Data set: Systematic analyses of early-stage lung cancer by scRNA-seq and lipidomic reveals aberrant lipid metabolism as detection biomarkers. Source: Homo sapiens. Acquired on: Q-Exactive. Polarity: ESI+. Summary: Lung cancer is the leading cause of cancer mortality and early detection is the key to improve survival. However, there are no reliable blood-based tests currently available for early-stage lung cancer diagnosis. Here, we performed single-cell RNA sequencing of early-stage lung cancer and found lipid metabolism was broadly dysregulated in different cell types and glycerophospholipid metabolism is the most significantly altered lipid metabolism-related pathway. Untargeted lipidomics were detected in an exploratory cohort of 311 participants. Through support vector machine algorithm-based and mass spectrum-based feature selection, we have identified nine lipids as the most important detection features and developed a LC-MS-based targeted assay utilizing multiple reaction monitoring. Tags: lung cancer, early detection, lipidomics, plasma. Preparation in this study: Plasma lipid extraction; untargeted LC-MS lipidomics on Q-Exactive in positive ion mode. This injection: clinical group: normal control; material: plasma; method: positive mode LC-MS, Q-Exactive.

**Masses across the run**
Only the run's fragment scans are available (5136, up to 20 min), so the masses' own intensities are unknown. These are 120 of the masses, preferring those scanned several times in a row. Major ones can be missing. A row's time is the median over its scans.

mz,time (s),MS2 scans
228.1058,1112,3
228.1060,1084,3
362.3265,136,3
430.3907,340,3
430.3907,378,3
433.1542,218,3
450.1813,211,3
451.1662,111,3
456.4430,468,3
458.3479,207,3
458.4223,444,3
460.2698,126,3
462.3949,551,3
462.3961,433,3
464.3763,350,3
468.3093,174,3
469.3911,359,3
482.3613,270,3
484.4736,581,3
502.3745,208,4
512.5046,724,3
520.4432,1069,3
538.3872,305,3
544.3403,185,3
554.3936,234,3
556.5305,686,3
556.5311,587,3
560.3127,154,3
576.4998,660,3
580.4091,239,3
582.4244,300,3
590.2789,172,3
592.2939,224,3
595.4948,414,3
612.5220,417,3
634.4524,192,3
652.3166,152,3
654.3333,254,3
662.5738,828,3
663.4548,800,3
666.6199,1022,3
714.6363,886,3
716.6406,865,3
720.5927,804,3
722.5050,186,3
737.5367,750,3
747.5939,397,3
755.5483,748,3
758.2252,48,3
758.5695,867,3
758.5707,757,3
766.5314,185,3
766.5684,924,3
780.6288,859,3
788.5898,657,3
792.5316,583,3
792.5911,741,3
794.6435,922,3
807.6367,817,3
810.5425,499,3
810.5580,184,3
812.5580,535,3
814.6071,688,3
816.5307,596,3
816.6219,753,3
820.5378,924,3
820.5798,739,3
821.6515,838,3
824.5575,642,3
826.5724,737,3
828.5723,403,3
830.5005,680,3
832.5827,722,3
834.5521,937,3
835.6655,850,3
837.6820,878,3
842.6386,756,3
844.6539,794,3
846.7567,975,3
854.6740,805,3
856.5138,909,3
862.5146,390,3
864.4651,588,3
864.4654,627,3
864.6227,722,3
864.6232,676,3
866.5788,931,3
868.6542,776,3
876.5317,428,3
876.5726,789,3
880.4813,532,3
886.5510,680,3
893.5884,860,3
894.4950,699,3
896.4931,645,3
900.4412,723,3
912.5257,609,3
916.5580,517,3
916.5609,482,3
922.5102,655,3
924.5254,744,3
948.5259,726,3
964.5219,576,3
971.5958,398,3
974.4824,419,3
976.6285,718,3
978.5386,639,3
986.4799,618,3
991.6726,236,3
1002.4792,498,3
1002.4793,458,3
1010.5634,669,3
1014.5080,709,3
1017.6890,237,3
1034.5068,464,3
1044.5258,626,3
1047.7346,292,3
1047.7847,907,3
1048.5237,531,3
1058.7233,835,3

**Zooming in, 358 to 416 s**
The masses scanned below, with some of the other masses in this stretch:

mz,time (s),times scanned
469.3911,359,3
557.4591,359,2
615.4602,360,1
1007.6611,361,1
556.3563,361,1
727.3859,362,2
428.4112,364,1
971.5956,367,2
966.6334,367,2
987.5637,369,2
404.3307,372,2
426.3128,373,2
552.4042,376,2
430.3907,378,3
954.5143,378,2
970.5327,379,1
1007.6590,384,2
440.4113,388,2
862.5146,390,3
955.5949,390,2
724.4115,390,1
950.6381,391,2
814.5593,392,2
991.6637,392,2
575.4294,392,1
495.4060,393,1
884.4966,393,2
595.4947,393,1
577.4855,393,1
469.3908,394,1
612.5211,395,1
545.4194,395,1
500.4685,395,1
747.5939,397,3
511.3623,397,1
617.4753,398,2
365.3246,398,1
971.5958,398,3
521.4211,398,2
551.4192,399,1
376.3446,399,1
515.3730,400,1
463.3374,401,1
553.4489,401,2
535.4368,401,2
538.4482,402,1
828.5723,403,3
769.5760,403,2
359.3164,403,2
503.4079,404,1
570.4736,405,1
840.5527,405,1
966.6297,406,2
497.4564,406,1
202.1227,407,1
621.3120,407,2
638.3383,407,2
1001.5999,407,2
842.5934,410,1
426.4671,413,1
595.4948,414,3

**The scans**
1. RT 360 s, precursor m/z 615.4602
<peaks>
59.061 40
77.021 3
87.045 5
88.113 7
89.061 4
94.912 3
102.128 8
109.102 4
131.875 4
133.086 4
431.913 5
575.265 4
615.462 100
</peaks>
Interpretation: Ion formula probably C36H64NaO6+. This ion alone may not settle the call.

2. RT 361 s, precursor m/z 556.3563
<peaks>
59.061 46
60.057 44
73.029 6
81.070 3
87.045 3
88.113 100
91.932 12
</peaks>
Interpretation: Low-mass fragments fit 88.113 C5H14N+, 73.029 C3H5O2+, 59.061 C2H7N2+.

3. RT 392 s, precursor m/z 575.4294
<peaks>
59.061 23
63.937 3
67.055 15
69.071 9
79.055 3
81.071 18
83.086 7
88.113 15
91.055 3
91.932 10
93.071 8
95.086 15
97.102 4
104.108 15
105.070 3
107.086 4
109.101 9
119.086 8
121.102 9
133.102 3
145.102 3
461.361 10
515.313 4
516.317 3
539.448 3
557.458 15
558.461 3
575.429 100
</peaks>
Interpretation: Low-mass fragments fit 145.102 C11H13+, 121.102 C9H13+, 119.086 C9H11+, 107.086 C8H11+, 105.070 C8H9+, 104.108 C5H14NO+, 97.102 C7H13+, 95.086 C7H11+, 93.071 C7H9+, 91.055 C7H7+, 88.113 C5H14N+, 83.086 C6H11+, 81.071 C6H9+, 79.055 C6H7+, 69.071 C5H9+, 67.055 C5H7+, 59.061 C2H7N2+. Possible markers: 104.108 (choline).

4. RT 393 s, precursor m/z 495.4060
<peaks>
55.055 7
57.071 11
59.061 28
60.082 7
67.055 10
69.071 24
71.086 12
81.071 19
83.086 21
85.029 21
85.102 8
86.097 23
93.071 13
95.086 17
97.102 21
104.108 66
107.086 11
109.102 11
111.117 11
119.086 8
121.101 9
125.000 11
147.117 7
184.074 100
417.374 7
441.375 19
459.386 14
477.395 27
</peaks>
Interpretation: Neutral losses: H2O to 477.395, 2 H2O to 459.386, 3 H2O to 441.375. Low-mass fragments fit 119.086 C9H11+, 111.117 C8H15+, 109.102 C8H13+, 107.086 C8H11+, 104.108 C5H14NO+, 97.102 C7H13+, 95.086 C7H11+, 93.071 C7H9+, 86.097 C5H12N+, 85.102 C6H13+, 85.029 C4H5O2+, 83.086 C6H11+, 81.071 C6H9+, 71.086 C5H11+, 69.071 C5H9+, 67.055 C5H7+, 60.082 C3H10N+, 59.061 C2H7N2+, 57.071 C4H9+, 55.055 C4H7+. Possible markers: 104.108 (choline), 85.029 (the acylcarnitine marker).

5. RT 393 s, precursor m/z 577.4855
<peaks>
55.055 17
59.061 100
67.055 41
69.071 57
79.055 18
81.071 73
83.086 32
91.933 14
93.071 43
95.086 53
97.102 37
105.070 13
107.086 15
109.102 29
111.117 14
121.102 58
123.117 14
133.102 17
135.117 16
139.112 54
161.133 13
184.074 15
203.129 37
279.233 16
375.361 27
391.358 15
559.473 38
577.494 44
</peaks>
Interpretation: Ion formula C36H65O5+; adduct and structure open.
Peak formulas, by exact mass:
- 55.055 C4H7+
- 67.055 C5H7+
- 69.071 C5H9+
- 79.055 C6H7+
- 81.071 C6H9+
- 83.086 C6H11+
- 93.071 C7H9+
- 95.086 C7H11+
- 97.102 C7H13+
- 105.070 C8H9+
- 107.086 C8H11+
- 109.102 C8H13+
- 111.117 C8H15+
- 121.102 C9H13+
- 123.117 C9H15+
- 133.102 C10H13+
- 135.117 C10H15+
- 139.112 C9H15O+
- 161.133 C12H17+
- 203.129 C10H19O4+
- 279.233 C18H31O2+
- 391.358 C26H47O2+
- 559.473 C36H63O4+ loss of H2O

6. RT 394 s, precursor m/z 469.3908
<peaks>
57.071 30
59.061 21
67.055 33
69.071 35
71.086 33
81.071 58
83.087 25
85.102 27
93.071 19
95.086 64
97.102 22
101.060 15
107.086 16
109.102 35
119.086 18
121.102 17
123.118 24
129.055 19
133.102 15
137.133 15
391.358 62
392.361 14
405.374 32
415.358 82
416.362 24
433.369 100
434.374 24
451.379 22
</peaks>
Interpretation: C28H53O5+ fits the precursor's mass; [M+H]+ of C28H52O5. Structure not assigned.
Peak formulas, by exact mass:
- 57.071 C4H9+
- 67.055 C5H7+
- 69.071 C5H9+
- 71.086 C5H11+
- 81.071 C6H9+
- 83.087 C6H11+
- 85.102 C6H13+
- 93.071 C7H9+
- 95.086 C7H11+
- 97.102 C7H13+
- 101.060 C5H9O2+
- 107.086 C8H11+
- 109.102 C8H13+
- 119.086 C9H11+
- 121.102 C9H13+
- 123.118 C9H15+
- 129.055 C6H9O3+
- 133.102 C10H13+
- 137.133 C10H17+
- 391.358 C26H47O2+ loss of C2H6O3
- 405.374 C27H49O2+ loss of CH2O2 + H2O
- 415.358 C28H47O2+ loss of 3 H2O
- 433.369 C28H49O3+ loss of 2 H2O
- 451.379 C28H51O4+ loss of H2O

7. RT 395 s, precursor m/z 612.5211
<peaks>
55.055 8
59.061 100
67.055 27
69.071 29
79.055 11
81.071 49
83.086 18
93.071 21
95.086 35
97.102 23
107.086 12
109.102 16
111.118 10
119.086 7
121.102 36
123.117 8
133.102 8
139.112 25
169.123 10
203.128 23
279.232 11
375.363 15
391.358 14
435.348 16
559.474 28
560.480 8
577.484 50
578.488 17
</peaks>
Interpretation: Ion formula probably C36H70NO6+.
Peak formulas, by exact mass:
- 55.055 C4H7+
- 67.055 C5H7+
- 69.071 C5H9+
- 79.055 C6H7+
- 81.071 C6H9+
- 83.086 C6H11+
- 93.071 C7H9+
- 95.086 C7H11+
- 97.102 C7H13+
- 107.086 C8H11+
- 109.102 C8H13+
- 111.118 C8H15+
- 119.086 C9H11+
- 121.102 C9H13+
- 123.117 C9H15+
- 133.102 C10H13+
- 139.112 C9H15O+
- 169.123 C10H17O2+
- 203.128 C10H19O4+
- 279.232 C18H31O2+
- 375.363 C26H47O+
- 391.358 C26H47O2+
- 559.474 C36H63O4+ loss of 2 H2O + NH3
- 577.484 C36H65O5+ loss of H2O + NH3

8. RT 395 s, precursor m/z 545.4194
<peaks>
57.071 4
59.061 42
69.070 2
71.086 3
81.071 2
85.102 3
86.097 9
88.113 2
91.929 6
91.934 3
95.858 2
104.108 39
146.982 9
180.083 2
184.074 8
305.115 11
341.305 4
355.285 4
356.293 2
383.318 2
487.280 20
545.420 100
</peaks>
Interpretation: Low-mass fragments fit 104.108 C5H14NO+, 86.097 C5H12N+, 85.102 C6H13+, 81.071 C6H9+, 71.086 C5H11+, 69.070 C5H9+, 59.061 C2H7N2+, 57.071 C4H9+. Possible markers: 104.108 (choline).

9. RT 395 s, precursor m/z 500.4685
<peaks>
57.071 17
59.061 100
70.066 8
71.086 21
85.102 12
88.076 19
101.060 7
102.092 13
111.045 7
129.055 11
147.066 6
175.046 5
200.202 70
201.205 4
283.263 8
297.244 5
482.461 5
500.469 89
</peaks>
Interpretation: Ion formula probably C30H62NO4+. Likely class: Fatty Acyls.
Peak formulas, by exact mass:
- 57.071 C4H9+
- 71.086 C5H11+
- 85.102 C6H13+
- 101.060 C5H9O2+
- 111.045 C6H7O2+
- 129.055 C6H9O3+
- 147.066 C6H11O4+
- 200.202 C12H26NO+
- 283.263 C18H35O2+
- 482.461 C30H60NO3+ loss of H2O
- 500.469 precursor

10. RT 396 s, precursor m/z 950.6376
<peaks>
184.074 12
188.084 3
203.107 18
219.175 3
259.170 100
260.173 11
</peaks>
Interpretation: Ion formula probably C56H88NO11+.
Peak formulas, by exact mass:
- 203.107 C13H15O2+
- 259.170 C17H23O2+

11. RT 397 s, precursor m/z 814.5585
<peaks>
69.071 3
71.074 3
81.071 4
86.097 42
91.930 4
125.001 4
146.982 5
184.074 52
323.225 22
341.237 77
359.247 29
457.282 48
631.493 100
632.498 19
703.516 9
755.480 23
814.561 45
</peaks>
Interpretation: Tentatively the lipid PC 34:1;O2 (C42H82NO10P, [M+Na]+).
Peak formulas, by exact mass:
- 86.097 C5H12N+
- 146.982 C2H5NaO4P+
- 323.225 C19H31O4+
- 814.561 precursor

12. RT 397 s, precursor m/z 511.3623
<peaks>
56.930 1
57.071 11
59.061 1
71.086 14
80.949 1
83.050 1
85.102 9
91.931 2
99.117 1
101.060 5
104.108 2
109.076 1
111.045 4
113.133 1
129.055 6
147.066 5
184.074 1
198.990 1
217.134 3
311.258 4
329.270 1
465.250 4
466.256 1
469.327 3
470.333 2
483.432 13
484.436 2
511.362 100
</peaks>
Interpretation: Low-mass fragments fit 113.133 C8H17+, 109.076 C6H9N2+, 104.108 C5H14NO+, 99.117 C7H15+, 85.102 C6H13+, 71.086 C5H11+, 57.071 C4H9+.

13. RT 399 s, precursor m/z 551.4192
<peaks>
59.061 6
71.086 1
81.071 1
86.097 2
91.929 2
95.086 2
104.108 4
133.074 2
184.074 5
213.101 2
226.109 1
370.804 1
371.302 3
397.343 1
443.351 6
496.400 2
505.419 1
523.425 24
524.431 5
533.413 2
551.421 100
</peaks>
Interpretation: Ion formula probably C28H60N2O6P+.
Peak formulas, by exact mass:
- 59.061 C2H7N2+
- 81.071 C6H9+
- 86.097 C5H12N+
- 95.086 C7H11+
- 104.108 C5H14NO+
- 213.101 C6H18N2O4P+
- 397.343 C23H45N2O3+
- 505.419 C27H58N2O4P+ loss of CH2O2
- 523.425 C27H60N2O5P+ loss of CO
- 533.413 C28H58N2O5P+ loss of H2O
- 551.421 precursor
Ranked candidates for C28H59N2O6P [M+H]+:
- CCCCCCCCCCCCCCCCCC(=O)NCC(COP(=O)([O-])OCC[N+](C)(C)C)OCC, p=0.17
- something else, p=0.83

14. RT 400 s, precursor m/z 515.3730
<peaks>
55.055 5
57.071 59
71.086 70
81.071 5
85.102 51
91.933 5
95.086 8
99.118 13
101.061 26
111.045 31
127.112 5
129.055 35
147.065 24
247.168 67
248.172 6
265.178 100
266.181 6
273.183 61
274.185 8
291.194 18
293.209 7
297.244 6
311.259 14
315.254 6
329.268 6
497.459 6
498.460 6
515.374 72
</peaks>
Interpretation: C30H52NaO5+; most likely C30H52O5 as [M+Na]+. No structure assigned.
Peak formulas, by exact mass:
- 55.055 C4H7+
- 57.071 C4H9+
- 71.086 C5H11+
- 81.071 C6H9+
- 85.102 C6H13+
- 95.086 C7H11+
- 99.118 C7H15+
- 101.061 C5H9O2+
- 111.045 C6H7O2+
- 127.112 C8H15O+
- 129.055 C6H9O3+
- 147.065 C6H11O4+
- 247.168 C14H24NaO2+
- 265.178 C14H26NaO3+
- 273.183 C16H26NaO2+
- 291.194 C16H28NaO3+
- 293.209 C16H30NaO3+
- 315.254 C18H35O4+
- 515.374 precursor

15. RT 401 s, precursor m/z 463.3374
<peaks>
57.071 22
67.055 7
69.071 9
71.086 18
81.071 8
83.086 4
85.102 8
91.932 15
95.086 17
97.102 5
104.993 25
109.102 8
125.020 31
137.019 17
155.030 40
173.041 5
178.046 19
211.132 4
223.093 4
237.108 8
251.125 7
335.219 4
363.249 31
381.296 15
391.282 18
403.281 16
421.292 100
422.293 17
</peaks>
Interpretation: Neutral losses: C3H6 to 421.292. Low-mass fragments fit 109.102 C8H13+, 95.086 C7H11+, 85.102 C6H13+, 81.071 C6H9+, 71.086 C5H11+, 69.071 C5H9+, 67.055 C5H7+, 57.071 C4H9+.

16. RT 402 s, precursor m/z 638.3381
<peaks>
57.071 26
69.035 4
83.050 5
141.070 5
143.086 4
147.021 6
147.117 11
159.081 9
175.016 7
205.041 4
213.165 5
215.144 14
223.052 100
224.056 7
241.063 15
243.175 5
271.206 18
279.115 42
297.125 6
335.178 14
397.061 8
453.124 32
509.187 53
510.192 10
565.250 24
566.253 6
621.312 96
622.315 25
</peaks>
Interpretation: Tentatively CC(C)(C)c1ccc(OP2OCC3(CO2)COP(=O)(Oc2ccc(C(C)(C)C)cc2C(C)(C)C)OC3)c(C(C)(C)C)c1 (C33H50O7P2, [M+NH4]+).
Peak formulas, by exact mass:
- 57.071 C4H9+
- 83.050 C5H7O+
- 141.070 C11H9+
- 143.086 C11H11+
- 147.021 C5H8O3P+
- 147.117 C11H15+
- 159.081 C11H11O+
- 175.016 C6H8O4P+
- 213.165 C16H21+
- 215.144 C15H19O+
- 241.063 C11H14O4P+
- 243.175 C17H23O+
- 271.206 C19H27O+
- 297.125 C15H22O4P+
- 397.061 C17H19O7P2+
- 453.124 C21H27O7P2+
- 509.187 C25H35O7P2+
- 565.250 C29H43O7P2+ loss of C4H11N
- 621.312 C33H51O7P2+ loss of NH3
Ranked candidates for C33H50O7P2 [M+NH4]+:
- CC(C)(C)c1ccc(OP2OCC3(CO2)COP(=O)(Oc2ccc(C(C)(C)C)cc2C(C)(C)C)OC3)c(C(C)(C)C)c1, p=0.55
- something else, p=0.45

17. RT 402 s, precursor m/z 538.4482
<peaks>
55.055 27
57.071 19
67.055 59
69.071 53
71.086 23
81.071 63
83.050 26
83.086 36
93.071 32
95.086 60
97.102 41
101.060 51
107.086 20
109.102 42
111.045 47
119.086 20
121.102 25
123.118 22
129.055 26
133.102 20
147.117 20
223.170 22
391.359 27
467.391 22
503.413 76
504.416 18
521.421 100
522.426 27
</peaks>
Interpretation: C32H60NO5+; most likely C32H56O5 as [M+NH4]+. No structure assigned. A better scan would help confirm this.
Peak formulas, by exact mass:
- 55.055 C4H7+
- 57.071 C4H9+
- 67.055 C5H7+
- 69.071 C5H9+
- 71.086 C5H11+
- 81.071 C6H9+
- 83.050 C5H7O+
- 83.086 C6H11+
- 93.071 C7H9+
- 95.086 C7H11+
- 97.102 C7H13+
- 101.060 C5H9O2+
- 107.086 C8H11+
- 109.102 C8H13+
- 111.045 C6H7O2+
- 119.086 C9H11+
- 121.102 C9H13+
- 123.118 C9H15+
- 129.055 C6H9O3+
- 133.102 C10H13+
- 147.117 C11H15+
- 223.170 C14H23O2+
- 391.359 C26H47O2+
- 467.391 C32H51O2+
- 503.413 C32H55O4+ loss of H2O + NH3
- 521.421 C32H57O5+ loss of NH3

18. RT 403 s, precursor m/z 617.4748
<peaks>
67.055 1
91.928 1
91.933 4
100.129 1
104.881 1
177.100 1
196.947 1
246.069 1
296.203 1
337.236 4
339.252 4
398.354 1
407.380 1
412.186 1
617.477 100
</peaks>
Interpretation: Ion formula probably C36H66NaO6+. A better scan would help confirm this.

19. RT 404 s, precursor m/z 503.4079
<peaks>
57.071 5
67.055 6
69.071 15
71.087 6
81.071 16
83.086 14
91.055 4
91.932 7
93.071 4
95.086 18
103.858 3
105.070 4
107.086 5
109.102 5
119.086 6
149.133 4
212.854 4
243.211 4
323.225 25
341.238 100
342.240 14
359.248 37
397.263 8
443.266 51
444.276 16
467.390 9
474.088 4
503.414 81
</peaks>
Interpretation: Ion formula probably C32H55O4+. The call may need more than this one scan. Some main peaks are unassigned, so the spectrum may be mixed.

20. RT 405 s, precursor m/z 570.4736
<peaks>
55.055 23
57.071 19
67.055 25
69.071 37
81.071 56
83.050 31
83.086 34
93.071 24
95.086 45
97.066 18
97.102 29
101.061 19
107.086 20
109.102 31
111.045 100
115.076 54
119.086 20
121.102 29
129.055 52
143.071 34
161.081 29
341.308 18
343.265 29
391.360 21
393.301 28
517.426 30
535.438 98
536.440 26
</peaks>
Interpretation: Neutral losses: H2O + NH3 to 535.438. Candidate ion formulas, none certain: C33H64NO6+ 0.86. If right, neutral C33H60O6, [M+NH4]+. Under C33H64NO6+: assigned product ions: 535.438 C33H59O5+, 517.426 C33H57O4+, 391.360 C26H47O2+, 341.308 C21H41O3+, 161.081 C7H13O4+, 143.071 C7H11O3+, 129.055 C6H9O3+, 121.102 C9H13+, 119.086 C9H11+, 115.076 C6H11O2+, 111.045 C6H7O2+, 109.102 C8H13+, 107.086 C8H11+, 101.061 C5H9O2+, 97.102 C7H13+, 97.066 C6H9O+, 95.086 C7H11+, 93.071 C7H9+, 83.086 C6H11+, 83.050 C5H7O+, 81.071 C6H9+, 69.071 C5H9+, 67.055 C5H7+, 57.071 C4H9+, 55.055 C4H7+.

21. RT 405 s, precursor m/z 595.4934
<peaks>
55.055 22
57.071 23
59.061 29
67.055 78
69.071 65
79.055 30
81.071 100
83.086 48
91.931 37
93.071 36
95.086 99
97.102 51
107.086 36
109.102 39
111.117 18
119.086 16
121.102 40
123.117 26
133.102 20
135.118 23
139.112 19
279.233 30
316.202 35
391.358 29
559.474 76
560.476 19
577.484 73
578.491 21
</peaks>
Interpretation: C36H67O6+; most likely C36H66O6 as [M+H]+. No structure assigned.
Peak formulas, by exact mass:
- 55.055 C4H7+
- 57.071 C4H9+
- 67.055 C5H7+
- 69.071 C5H9+
- 79.055 C6H7+
- 81.071 C6H9+
- 83.086 C6H11+
- 93.071 C7H9+
- 95.086 C7H11+
- 97.102 C7H13+
- 107.086 C8H11+
- 109.102 C8H13+
- 111.117 C8H15+
- 119.086 C9H11+
- 121.102 C9H13+
- 123.117 C9H15+
- 133.102 C10H13+
- 135.118 C10H15+
- 139.112 C9H15O+
- 279.233 C18H31O2+
- 391.358 C26H47O2+
- 559.474 C36H63O4+ loss of 2 H2O
- 577.484 C36H65O5+ loss of H2O

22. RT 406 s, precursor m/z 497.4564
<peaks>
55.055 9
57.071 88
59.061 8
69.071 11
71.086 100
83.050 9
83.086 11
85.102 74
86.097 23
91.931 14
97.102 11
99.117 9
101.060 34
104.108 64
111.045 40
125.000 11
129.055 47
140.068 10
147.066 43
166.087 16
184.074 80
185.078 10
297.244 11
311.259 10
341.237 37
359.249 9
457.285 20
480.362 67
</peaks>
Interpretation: Low-mass fragments fit 104.108 C5H14NO+, 99.117 C7H15+, 97.102 C7H13+, 86.097 C5H12N+, 85.102 C6H13+, 83.086 C6H11+, 71.086 C5H11+, 69.071 C5H9+, 59.061 C2H7N2+, 57.071 C4H9+, 55.055 C4H7+. Possible markers: 104.108 (choline).

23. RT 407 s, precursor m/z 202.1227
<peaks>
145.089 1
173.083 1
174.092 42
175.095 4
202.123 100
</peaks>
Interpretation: Tentatively 6-ethoxy-2,4-dimethylquinoline, CCOc1ccc2nc(C)cc(C)c2c1 (C13H15NO, [M+H]+).
Peak formulas, by exact mass:
- 174.092 C11H12NO+ loss of C2H4
- 202.123 precursor
Ranked candidates for C13H15NO [M+H]+:
- 6-ethoxy-2,4-dimethylquinoline, CCOc1ccc2nc(C)cc(C)c2c1, p=0.67
- something else, p=0.33

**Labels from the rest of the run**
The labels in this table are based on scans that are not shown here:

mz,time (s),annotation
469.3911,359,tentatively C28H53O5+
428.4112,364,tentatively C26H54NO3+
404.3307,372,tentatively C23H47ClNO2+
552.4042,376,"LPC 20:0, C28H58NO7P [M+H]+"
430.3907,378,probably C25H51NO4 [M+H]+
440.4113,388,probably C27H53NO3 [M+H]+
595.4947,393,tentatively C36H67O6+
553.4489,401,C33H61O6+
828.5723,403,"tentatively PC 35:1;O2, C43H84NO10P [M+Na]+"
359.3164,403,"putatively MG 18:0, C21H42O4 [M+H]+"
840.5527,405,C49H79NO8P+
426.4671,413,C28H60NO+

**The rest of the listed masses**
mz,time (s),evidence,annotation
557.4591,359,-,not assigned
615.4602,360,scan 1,tentatively C36H64NaO6+
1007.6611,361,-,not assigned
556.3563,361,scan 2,not assigned
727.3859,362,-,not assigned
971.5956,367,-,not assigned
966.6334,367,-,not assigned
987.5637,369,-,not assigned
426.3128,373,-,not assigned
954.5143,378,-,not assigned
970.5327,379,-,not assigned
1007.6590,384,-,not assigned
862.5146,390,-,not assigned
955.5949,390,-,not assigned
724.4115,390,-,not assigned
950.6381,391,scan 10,tentatively C56H88NO11+
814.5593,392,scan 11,"tentatively PC 34:1;O2, C42H82NO10P [M+Na]+"
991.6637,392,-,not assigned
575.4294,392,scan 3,not assigned
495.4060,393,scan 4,not assigned
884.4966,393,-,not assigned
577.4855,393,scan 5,C36H65O5+
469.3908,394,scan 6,probably C28H52O5 [M+H]+
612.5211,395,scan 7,tentatively C36H70NO6+
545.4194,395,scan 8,not assigned
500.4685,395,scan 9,tentatively C30H62NO4+
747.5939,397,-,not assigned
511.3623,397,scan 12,not assigned
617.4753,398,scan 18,tentatively C36H66NaO6+
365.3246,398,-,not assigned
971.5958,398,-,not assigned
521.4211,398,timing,probably [M+H]+ of the molecule that gives 538.4482 (C32H56O5)
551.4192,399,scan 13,tentatively C28H60N2O6P+
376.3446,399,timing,probably [M+NH4]+ of the molecule that gives 359.3164 (putatively MG 18:0)
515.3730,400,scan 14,probably C30H52O5 [M+Na]+
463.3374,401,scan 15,not assigned
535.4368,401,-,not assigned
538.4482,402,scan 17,probably C32H56O5 [M+NH4]+
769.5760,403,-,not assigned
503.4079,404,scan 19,tentatively C32H55O4+ (the spectrum may be mixed)
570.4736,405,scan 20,not assigned
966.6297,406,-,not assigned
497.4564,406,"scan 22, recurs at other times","not assigned (perhaps background, or a peak's tail)"
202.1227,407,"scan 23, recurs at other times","tentatively 6-ethoxy-2,4-dimethylquinoline, C13H15NO [M+H]+ (perhaps background, or a peak's tail)"
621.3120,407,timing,"probably [M+H]+ of the molecule that gives 638.3383 (C33H50O7P2), usually a lab contaminant"
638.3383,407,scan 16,"tentatively CC(C)(C)c1ccc(OP2OCC3(CO2)COP(=O)(Oc2ccc(C(C)(C)C)cc2C(C)(C)C)OC3)c(C(C)(C)C)c1, C33H50O7P2 [M+NH4]+, usually a lab contaminant"
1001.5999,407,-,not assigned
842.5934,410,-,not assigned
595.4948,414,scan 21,probably C36H66O6 [M+H]+

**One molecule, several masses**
- At 402 s, 2 masses probably come from one molecule, C32H56O5: 538.4482 [M+NH4]+ and 521.4211 [M+H]+.
- At 403 s, 2 masses probably come from one molecule, putatively MG 18:0 (C21H42O4): 359.3164 [M+H]+ and 376.3446 [M+NH4]+.
- At 407 s, 2 masses probably come from one molecule, tentatively CC(C)(C)c1ccc(OP2OCC3(CO2)COP(=O)(Oc2ccc(C(C)(C)C)cc2C(C)(C)C)OC3)c(C(C)(C)C)c1 (C33H50O7P2), usually a lab contaminant: 638.3383 [M+NH4]+ and 621.3120 [M+H]+.